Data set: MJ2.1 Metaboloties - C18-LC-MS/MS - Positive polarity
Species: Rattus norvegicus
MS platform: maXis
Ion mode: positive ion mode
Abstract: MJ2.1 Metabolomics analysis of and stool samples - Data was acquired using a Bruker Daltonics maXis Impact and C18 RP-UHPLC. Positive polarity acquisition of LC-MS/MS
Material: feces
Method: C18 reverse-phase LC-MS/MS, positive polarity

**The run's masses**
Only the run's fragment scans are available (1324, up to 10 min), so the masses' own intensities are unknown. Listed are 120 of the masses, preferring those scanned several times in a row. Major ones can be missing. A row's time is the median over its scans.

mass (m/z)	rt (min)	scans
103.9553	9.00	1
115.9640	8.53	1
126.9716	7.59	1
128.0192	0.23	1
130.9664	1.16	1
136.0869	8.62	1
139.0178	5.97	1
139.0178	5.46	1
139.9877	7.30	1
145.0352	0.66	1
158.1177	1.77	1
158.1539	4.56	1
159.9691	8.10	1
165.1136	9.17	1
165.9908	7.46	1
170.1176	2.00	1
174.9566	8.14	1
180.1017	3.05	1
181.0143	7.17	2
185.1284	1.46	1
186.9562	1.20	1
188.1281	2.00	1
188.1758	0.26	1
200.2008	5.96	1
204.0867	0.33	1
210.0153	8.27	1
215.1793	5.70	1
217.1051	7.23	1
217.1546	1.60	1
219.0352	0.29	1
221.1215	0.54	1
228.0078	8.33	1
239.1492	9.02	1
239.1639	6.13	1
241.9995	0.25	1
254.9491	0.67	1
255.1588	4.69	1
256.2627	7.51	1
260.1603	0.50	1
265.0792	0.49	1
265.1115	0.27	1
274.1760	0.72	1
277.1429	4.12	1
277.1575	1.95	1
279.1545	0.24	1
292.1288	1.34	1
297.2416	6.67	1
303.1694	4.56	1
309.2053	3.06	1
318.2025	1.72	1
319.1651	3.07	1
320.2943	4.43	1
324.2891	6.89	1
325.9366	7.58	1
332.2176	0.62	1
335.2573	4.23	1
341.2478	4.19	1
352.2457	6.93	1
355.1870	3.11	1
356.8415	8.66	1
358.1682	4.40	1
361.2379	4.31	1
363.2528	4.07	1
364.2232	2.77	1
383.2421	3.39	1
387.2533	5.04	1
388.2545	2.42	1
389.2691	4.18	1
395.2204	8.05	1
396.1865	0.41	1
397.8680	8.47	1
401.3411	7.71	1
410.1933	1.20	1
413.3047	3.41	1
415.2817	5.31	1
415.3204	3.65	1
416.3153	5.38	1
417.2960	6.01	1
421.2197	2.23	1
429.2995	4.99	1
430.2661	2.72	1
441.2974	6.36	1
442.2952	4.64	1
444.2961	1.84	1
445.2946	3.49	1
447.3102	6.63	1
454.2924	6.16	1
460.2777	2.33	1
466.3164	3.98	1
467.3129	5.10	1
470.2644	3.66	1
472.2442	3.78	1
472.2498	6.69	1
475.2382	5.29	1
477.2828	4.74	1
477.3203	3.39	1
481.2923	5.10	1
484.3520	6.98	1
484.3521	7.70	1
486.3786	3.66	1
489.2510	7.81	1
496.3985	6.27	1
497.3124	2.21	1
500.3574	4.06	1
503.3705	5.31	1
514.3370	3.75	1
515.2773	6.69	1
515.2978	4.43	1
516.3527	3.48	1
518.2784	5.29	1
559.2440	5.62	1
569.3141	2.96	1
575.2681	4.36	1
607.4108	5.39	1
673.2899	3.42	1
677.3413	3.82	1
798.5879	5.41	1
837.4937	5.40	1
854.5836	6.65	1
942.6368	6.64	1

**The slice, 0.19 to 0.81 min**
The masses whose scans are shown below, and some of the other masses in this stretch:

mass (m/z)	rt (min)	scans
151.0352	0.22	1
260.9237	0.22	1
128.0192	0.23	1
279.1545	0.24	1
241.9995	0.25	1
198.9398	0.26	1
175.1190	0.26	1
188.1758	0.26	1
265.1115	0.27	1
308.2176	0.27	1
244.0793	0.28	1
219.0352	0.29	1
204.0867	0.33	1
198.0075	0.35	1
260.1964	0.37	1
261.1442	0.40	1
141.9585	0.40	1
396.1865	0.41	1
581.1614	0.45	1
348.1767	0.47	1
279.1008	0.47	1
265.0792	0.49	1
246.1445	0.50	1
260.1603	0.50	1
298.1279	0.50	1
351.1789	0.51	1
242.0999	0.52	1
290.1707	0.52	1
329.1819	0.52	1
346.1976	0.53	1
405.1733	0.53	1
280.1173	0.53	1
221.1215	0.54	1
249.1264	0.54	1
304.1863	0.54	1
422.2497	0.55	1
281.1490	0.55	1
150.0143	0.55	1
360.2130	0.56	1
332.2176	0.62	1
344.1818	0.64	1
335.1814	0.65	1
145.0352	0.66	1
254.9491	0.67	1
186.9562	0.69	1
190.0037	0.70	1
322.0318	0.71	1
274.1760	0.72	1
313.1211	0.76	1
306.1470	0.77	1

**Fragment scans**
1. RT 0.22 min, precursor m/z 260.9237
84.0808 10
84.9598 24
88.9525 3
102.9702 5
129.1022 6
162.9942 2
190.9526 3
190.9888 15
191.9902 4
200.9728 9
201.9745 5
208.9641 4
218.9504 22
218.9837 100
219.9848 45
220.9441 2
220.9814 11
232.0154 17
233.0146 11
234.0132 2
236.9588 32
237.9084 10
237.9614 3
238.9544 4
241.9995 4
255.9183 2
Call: Likely inorganic or metal-containing ion. Estimated probability 0.80.

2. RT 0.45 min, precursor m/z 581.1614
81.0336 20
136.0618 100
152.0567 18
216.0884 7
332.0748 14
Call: Tentatively Nc1nc2c(ncn2C2CC(OP(=O)(O)OCC3OC(n4cnc5c(N)ncnc54)CC3O)C(CO)O2)c(=O)[nH]1 or a related isomer (C20H25N10O9P, [M+H]+). Estimated probability 0.52. Class: Purine nucleotides.
Ranked candidates for C20H25N10O9P [M+H]+:
Nc1nc2c(ncn2C2CC(OP(=O)(O)OCC3OC(n4cnc5c(N)ncnc54)CC3O)C(CO)O2)c(=O)[nH]1 (23%)
Nc1nc2c(ncn2C2CC(O)C(COP(=O)(O)OC3CC(n4cnc5c(N)ncnc54)OC3CO)O2)c(=O)[nH]1 (21%)
Nc1nc2c(ncn2C2CC(O)C(COP(=O)(O)OCC3OC(n4cnc5c(N)ncnc54)CC3O)O2)c(=O)[nH]1 (6%)
something else (50%)
Peaks:
216.0884 C10H10N5O+
152.0567 C5H6N5O+
136.0618 C5H6N5+
81.0336 C5H5O+

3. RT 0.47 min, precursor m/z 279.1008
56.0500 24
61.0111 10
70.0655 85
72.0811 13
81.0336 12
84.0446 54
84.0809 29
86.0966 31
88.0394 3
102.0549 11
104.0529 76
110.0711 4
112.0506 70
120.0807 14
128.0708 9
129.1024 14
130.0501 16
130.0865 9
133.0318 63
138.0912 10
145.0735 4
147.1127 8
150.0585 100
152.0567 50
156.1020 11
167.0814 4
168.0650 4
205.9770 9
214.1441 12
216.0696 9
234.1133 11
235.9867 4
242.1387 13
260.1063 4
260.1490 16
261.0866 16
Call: [M+H]+ of C10H18N2O5S: gamma-Glutamylmethionine, CSCCC(NC(=O)CCC(N)C(=O)O)C(=O)O, or an isomer much like it. Estimated probability 0.90. Class: Carboxylic acids and derivatives.
Ranked candidates for C10H18N2O5S [M+H]+:
gamma-Glutamylmethionine, CSCCC(NC(=O)CCC(N)C(=O)O)C(=O)O (48%)
something else (52%)
Peaks:
216.0696 C9H14NO3S+
168.0650 C8H10NO3+
156.1020 C8H14NO2+
150.0585 C5H12NO2S+
147.1127 C6H15N2O2+
138.0912 C8H12NO+
133.0318 C5H9O2S+
130.0865 C6H12NO2+
130.0501 C5H8NO3+
129.1024 C6H13N2O+
128.0708 C6H10NO2+
120.0807 C8H10N+
104.0529 C4H10NS+
102.0549 C4H8NO2+
86.0966 C5H12N+
84.0809 C5H10N+
84.0446 C4H6NO+
81.0336 C5H5O+
72.0811 C4H10N+
70.0655 C4H8N+
61.0111 C2H5S+
56.0500 C3H6N+

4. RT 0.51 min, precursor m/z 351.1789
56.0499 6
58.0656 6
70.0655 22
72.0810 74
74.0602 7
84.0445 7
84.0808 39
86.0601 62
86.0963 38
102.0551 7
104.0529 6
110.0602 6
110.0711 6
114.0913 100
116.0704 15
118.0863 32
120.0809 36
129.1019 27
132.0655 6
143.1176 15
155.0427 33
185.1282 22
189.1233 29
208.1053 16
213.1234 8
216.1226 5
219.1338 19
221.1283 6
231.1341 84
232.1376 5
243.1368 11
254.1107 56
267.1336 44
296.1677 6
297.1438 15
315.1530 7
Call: Low-mass fragments fit 132.0655 C5H10NO3+, 120.0809 C8H10N+, 118.0863 C5H12NO2+, 116.0704 C5H10NO2+, 114.0913 C6H12NO+, 110.0711 C5H8N3+, 110.0602 C6H8NO+, 102.0551 C4H8NO2+, 86.0963 C5H12N+, 86.0601 C4H8NO+, 84.0808 C5H10N+, 84.0445 C4H6NO+, 74.0602 C3H8NO+, 72.0810 C4H10N+, 70.0655 C4H8N+, 58.0656 C3H8N+, 56.0499 C3H6N+. Often a marker: 120.0809 (phenylalanine immonium), 86.0963 (leucine or isoleucine immonium), 84.0808 (lysine or pipecolate immonium); isomers are possible. No confident formula. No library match.

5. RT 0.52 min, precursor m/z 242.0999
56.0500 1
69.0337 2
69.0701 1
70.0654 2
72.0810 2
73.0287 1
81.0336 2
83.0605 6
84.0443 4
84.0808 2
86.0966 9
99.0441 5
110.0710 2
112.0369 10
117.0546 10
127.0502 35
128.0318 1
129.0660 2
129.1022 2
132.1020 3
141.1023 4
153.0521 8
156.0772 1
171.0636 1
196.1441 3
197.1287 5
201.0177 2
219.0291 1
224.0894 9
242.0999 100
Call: Ion formula C9H17NNaO5+; adduct and structure open. Estimated probability 0.90.
Peaks:
242.0999 C9H17NNaO5+ (precursor)
224.0894 C9H15NNaO4+
153.0521 C6H10NaO3+
132.1020 C6H14NO2+
117.0546 C5H9O3+
112.0369 C3H7NNaO2+
99.0441 C5H7O2+
86.0966 C5H12N+
84.0808 C5H10N+
84.0443 C4H6NO+
81.0336 C5H5O+
72.0810 C4H10N+
70.0654 C4H8N+
69.0337 C4H5O+

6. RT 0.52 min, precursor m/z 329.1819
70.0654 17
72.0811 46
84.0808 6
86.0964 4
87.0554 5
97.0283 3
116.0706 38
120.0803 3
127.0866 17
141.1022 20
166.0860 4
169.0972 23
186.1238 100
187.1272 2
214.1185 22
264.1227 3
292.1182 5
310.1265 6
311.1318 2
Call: Tentatively Asn-Val-Pro, CC(C)C(NC(=O)C(N)CC(N)=O)C(=O)N1CCCC1C(=O)O or a related isomer (C14H24N4O5, [M+H]+). Estimated probability 0.61. Class: Carboxylic acids and derivatives.
Peaks:
214.1185 C9H16N3O3+
186.1238 C8H16N3O2+
169.0972 C8H13N2O2+
166.0860 C9H12NO2+
141.1022 C7H13N2O+
127.0866 C6H11N2O+
116.0706 C5H10NO2+
87.0554 C3H7N2O+
86.0964 C5H12N+
84.0808 C5H10N+
72.0811 C4H10N+
70.0654 C4H8N+

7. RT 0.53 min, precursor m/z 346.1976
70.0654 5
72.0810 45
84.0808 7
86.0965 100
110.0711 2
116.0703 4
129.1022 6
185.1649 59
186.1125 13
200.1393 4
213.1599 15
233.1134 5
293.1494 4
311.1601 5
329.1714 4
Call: Likely formula C15H27N3O6 ([M+H]+, ion C15H28N3O6+). Estimated probability 0.96. Class: Polypeptides.
Ranked candidates for C15H27N3O6 [M+H]+:
Val-Leu-Asp, CC(C)CC(NC(=O)C(N)C(C)C)C(=O)NC(CC(=O)O)C(=O)O (11%)
Val-Ile-Asp, CCC(C)C(NC(=O)C(N)C(C)C)C(=O)NC(CC(=O)O)C(=O)O (5%)
Leu-Val-Asp, CC(C)CC(N)C(=O)NC(C(=O)NC(CC(=O)O)C(=O)O)C(C)C (3%)
something else (81%)
Peaks:
311.1601 C15H23N2O5+
293.1494 C15H21N2O4+
233.1134 C9H17N2O5+
213.1599 C11H21N2O2+
186.1125 C9H16NO3+
185.1649 C10H21N2O+
129.1022 C6H13N2O+
86.0965 C5H12N+
84.0808 C5H10N+
72.0810 C4H10N+
70.0654 C4H8N+

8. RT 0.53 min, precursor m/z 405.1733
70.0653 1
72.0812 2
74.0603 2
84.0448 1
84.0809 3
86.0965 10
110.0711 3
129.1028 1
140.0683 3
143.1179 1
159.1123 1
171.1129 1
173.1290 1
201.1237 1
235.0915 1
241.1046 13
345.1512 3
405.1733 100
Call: Mass differences fit C2H4O2 to 345.1512. Low-mass fragments fit 171.1129 C8H15N2O2+, 143.1179 C7H15N2O+, 129.1028 C6H13N2O+, 110.0711 C5H8N3+, 86.0965 C5H12N+, 84.0809 C5H10N+, 84.0448 C4H6NO+, 74.0603 C3H8NO+, 72.0812 C4H10N+, 70.0653 C4H8N+. Often a marker: 110.0711 (histidine immonium), 86.0965 (leucine or isoleucine immonium), 84.0809 (lysine or pipecolate immonium); isomers are possible. Formula candidates: C14H25N6O8+, score 0.12. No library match.

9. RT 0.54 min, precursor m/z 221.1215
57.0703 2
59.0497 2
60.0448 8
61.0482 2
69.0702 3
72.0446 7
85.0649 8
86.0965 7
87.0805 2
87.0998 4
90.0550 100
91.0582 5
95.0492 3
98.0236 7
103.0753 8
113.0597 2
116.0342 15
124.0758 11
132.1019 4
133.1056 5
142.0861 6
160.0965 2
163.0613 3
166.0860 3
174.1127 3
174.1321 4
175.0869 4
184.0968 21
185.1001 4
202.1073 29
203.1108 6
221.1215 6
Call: [M+H]+ of C9H17NO5, probably pantothenic acid, CC(C)(CO)C(O)C(=O)NCCC(=O)O. The selected precursor is its M+1 isotope peak. Estimated probability 0.79.

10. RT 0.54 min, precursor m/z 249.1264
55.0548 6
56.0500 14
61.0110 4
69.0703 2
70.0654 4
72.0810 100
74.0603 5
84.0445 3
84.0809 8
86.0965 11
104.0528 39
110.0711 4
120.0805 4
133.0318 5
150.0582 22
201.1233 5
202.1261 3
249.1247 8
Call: Tentatively met-val, CSCCC(N)C(=O)NC(C(=O)O)C(C)C or a related isomer (C10H20N2O3S, [M+H]+). Estimated probability 0.53. Class: Carboxylic acids and derivatives.
Ranked candidates for C10H20N2O3S [M+H]+:
met-val, CSCCC(N)C(=O)NC(C(=O)O)C(C)C (11%)
CSCCC(NC(=O)C(N)C(C)C)C(=O)O (5%)
something else (84%)
Peaks:
249.1247 C10H21N2O3S+ (precursor)
201.1233 C9H17N2O3+
150.0582 C5H12NO2S+
133.0318 C5H9O2S+
120.0805 C8H10N+
104.0528 C4H10NS+
86.0965 C5H12N+
84.0809 C5H10N+
74.0603 C3H8NO+
72.0810 C4H10N+
61.0110 C2H5S+
56.0500 C3H6N+
55.0548 C4H7+

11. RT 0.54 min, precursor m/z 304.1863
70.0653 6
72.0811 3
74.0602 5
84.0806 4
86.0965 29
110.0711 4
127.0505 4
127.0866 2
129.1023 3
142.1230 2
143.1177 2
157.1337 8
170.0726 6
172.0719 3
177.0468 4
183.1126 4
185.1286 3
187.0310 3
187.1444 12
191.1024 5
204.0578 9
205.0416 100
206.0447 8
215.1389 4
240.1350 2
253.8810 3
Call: Ion formula C13H26N3O5+; adduct and structure open. Much of the strong signal is not assigned to this ion.

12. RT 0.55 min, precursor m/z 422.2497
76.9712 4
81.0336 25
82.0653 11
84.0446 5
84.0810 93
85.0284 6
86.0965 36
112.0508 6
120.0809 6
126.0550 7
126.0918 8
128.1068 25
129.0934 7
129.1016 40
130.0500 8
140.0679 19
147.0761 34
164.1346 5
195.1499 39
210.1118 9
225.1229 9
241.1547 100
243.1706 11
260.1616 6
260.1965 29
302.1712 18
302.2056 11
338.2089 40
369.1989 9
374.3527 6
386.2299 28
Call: Likely formula C18H35N3O8 ([M+H]+, ion C18H36N3O8+). Estimated probability 0.77. Class: Carboxylic acids and derivatives.
Peaks:
386.2299 C18H32N3O6+
338.2089 C17H28N3O4+
302.1712 C13H24N3O5+
260.1965 C12H26N3O3+
260.1616 C11H22N3O4+
243.1706 C12H23N2O3+
241.1547 C12H21N2O3+
225.1229 C11H17N2O3+
210.1118 C11H16NO3+
195.1499 C11H19N2O+
147.0761 C5H11N2O3+
130.0500 C5H8NO3+
129.1016 C6H13N2O+
128.1068 C7H14NO+
126.0918 C7H12NO+
126.0550 C6H8NO2+
120.0809 C8H10N+
112.0508 C4H6N3O+
86.0965 C5H12N+
85.0284 C4H5O2+
84.0810 C5H10N+
84.0446 C4H6NO+
82.0653 C5H8N+
81.0336 C5H5O+

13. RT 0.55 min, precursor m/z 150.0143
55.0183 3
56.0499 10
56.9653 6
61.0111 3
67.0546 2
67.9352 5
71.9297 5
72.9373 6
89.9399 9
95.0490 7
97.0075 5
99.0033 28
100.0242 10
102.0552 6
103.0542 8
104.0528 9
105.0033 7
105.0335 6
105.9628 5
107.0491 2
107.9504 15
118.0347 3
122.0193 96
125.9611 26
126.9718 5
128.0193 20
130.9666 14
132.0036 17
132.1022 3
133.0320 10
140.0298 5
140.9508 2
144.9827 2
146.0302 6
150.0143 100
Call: Mass differences fit H2O to 132.0036, CO to 122.0193. No confident formula. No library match.

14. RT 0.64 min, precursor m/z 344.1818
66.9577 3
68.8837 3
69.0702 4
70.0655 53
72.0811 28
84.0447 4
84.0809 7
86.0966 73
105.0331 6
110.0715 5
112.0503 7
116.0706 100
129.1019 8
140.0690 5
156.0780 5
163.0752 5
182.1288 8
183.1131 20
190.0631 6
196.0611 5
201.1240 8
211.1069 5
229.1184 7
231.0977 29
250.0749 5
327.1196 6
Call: Likely formula C15H25N3O6 ([M+H]+, ion C15H26N3O6+). Estimated probability 0.97. Class: Polypeptides.
Ranked candidates for C15H25N3O6 [M+H]+:
Ile-Asp-Pro, CCC(C)C(N)C(=O)NC(CC(=O)O)C(=O)N1CCCC1C(=O)O (49%)
Leu-Asp-Pro, CC(C)CC(N)C(=O)NC(CC(=O)O)C(=O)N1CCCC1C(=O)O (11%)
something else (40%)
Peaks:
231.0977 C9H15N2O5+
229.1184 C10H17N2O4+
211.1069 C10H15N2O3+
201.1240 C9H17N2O3+
196.0611 C9H10NO4+
183.1131 C9H15N2O2+
182.1288 C9H16N3O+
163.0752 C10H11O2+
129.1019 C6H13N2O+
116.0706 C5H10NO2+
112.0503 C4H6N3O+
110.0715 C5H8N3+
105.0331 C7H5O+
86.0966 C5H12N+
84.0809 C5H10N+
84.0447 C4H6NO+
72.0811 C4H10N+
70.0655 C4H8N+
69.0702 C5H9+

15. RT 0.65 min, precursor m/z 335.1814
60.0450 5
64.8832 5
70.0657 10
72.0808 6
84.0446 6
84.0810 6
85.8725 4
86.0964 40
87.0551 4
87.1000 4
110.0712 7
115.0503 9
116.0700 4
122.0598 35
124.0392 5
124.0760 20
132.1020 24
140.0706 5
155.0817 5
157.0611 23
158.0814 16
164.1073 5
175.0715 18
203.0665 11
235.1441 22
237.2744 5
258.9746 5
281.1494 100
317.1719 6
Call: Tentative composition C14H27N2O7+. Estimated probability 0.72.
Peaks:
317.1719 C14H25N2O6+
281.1494 C14H21N2O4+
235.1441 C13H19N2O2+
203.0665 C7H11N2O5+
175.0715 C6H11N2O4+
164.1073 C10H14NO+
158.0814 C7H12NO3+
157.0611 C6H9N2O3+
155.0817 C7H11N2O2+
140.0706 C7H10NO2+
132.1020 C6H14NO2+
124.0760 C7H10NO+
124.0392 C6H6NO2+
122.0598 C7H8NO+
116.0700 C5H10NO2+
115.0503 C4H7N2O2+
87.0551 C3H7N2O+
86.0964 C5H12N+
84.0810 C5H10N+
84.0446 C4H6NO+
72.0808 C4H10N+
70.0657 C4H8N+
60.0450 C2H6NO+

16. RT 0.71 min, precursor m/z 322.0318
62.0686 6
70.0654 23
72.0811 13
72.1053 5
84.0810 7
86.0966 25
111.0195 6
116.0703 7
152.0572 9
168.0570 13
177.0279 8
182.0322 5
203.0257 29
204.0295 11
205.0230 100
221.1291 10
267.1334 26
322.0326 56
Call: Low-mass fragments fit 116.0703 C5H10NO2+, 86.0966 C5H12N+, 84.0810 C5H10N+, 72.0811 C4H10N+, 70.0654 C4H8N+. Often a marker: 86.0966 (leucine or isoleucine immonium), 70.0654 (proline immonium); isomers are possible. No confident formula. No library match.

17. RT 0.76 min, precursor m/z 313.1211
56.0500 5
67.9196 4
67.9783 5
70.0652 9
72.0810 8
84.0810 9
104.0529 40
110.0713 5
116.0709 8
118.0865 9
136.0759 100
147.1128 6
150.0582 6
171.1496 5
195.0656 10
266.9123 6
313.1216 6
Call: Likely formula C14H20N2O4S ([M+H]+, ion C14H21N2O4S+). Estimated probability 0.96. Class: Carboxylic acids and derivatives.
Ranked candidates for C14H20N2O4S [M+H]+:
Tyr-Met, CSCCC(NC(=O)C(N)Cc1ccc(O)cc1)C(=O)O (9%)
Methionyl-tyrosine, CSCCC(N)C(=O)NC(Cc1ccc(O)cc1)C(=O)O (9%)
something else (82%)
Peaks:
313.1216 C14H21N2O4S+ (precursor)
195.0656 C10H11O4+
150.0582 C5H12NO2S+
147.1128 C6H15N2O2+
136.0759 C8H10NO+
118.0865 C5H12NO2+
116.0709 C5H10NO2+
104.0529 C4H10NS+
84.0810 C5H10N+
72.0810 C4H10N+
70.0652 C4H8N+
56.0500 C3H6N+

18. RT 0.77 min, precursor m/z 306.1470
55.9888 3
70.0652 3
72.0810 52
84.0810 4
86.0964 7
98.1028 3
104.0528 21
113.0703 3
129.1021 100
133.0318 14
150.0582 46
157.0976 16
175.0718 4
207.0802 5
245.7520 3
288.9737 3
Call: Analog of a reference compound (CSCCC(NC(=O)C(N)C(C)C)C(=O)O); mass difference +57.0215, +C2H3NO. Likely C12H23N3O4S, observed as [M+H]+. Treat the relationship as a lead only.
Peaks:
207.0802 C7H15N2O3S+
150.0582 C5H12NO2S+
133.0318 C5H9O2S+
129.1021 C6H13N2O+
113.0703 C5H9N2O+
104.0528 C4H10NS+
86.0964 C5H12N+
84.0810 C5H10N+
72.0810 C4H10N+
70.0652 C4H8N+

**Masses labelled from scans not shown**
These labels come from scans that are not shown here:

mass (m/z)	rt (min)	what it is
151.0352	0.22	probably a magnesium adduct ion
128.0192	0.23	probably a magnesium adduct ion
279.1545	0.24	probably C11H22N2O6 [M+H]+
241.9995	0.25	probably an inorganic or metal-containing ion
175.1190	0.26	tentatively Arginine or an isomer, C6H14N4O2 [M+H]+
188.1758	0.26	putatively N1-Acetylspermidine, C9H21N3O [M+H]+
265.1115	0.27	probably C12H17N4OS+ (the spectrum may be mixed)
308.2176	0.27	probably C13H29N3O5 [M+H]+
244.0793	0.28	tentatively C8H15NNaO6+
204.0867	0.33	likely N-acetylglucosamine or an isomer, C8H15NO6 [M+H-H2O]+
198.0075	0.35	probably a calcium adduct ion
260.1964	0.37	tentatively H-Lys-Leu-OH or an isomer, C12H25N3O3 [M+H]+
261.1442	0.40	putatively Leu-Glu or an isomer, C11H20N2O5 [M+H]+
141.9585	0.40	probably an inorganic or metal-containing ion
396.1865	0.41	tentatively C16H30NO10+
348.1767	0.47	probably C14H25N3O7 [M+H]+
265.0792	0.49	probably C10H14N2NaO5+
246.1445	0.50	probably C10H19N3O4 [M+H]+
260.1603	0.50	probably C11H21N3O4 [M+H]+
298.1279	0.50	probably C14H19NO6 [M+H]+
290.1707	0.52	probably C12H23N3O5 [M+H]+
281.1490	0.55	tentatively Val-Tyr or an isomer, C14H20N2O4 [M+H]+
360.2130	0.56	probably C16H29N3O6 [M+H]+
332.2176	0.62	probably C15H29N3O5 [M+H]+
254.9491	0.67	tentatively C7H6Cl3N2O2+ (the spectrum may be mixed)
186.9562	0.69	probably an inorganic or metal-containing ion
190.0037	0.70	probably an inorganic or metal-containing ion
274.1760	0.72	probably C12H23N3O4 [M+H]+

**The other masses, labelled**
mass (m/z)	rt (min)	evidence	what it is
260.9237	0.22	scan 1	probably an inorganic or metal-containing ion
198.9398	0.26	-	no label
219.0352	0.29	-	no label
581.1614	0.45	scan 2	tentatively Nc1nc2c(ncn2C2CC(OP(=O)(O)OCC3OC(n4cnc5c(N)ncnc54)CC3O)C(CO)O2)c(=O)[nH]1 or an isomer, C20H25N10O9P [M+H]+
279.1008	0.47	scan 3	gamma-Glutamylmethionine or an isomer, C10H18N2O5S [M+H]+
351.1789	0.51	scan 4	no label
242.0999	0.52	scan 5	C9H17NNaO5+
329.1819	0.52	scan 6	tentatively Asn-Val-Pro or an isomer, C14H24N4O5 [M+H]+
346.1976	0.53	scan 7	probably C15H27N3O6 [M+H]+
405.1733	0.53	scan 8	no label
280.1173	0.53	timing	probably [M+H-H2O]+ of the molecule that gives 298.1279 (C14H19NO6)
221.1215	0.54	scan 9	perhaps an isotope peak of C9H18NO5+
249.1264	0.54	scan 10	tentatively met-val or an isomer, C10H20N2O3S [M+H]+
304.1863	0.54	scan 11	probably C13H26N3O5+ (the spectrum may be mixed)
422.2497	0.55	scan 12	probably C18H35N3O8 [M+H]+
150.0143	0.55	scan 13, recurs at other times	no label (perhaps background, or a peak's tail)
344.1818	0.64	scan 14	probably C15H25N3O6 [M+H]+
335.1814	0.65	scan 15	tentatively C14H27N2O7+
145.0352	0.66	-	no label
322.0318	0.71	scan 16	no label
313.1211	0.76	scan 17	probably C14H20N2O4S [M+H]+
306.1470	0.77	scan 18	probably C12H23N3O4S [M+H]+

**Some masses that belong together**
- At 0.50 min, 2 masses probably come from one molecule, C14H19NO6: 298.1279 [M+H]+ and 280.1173 [M+H-H2O]+.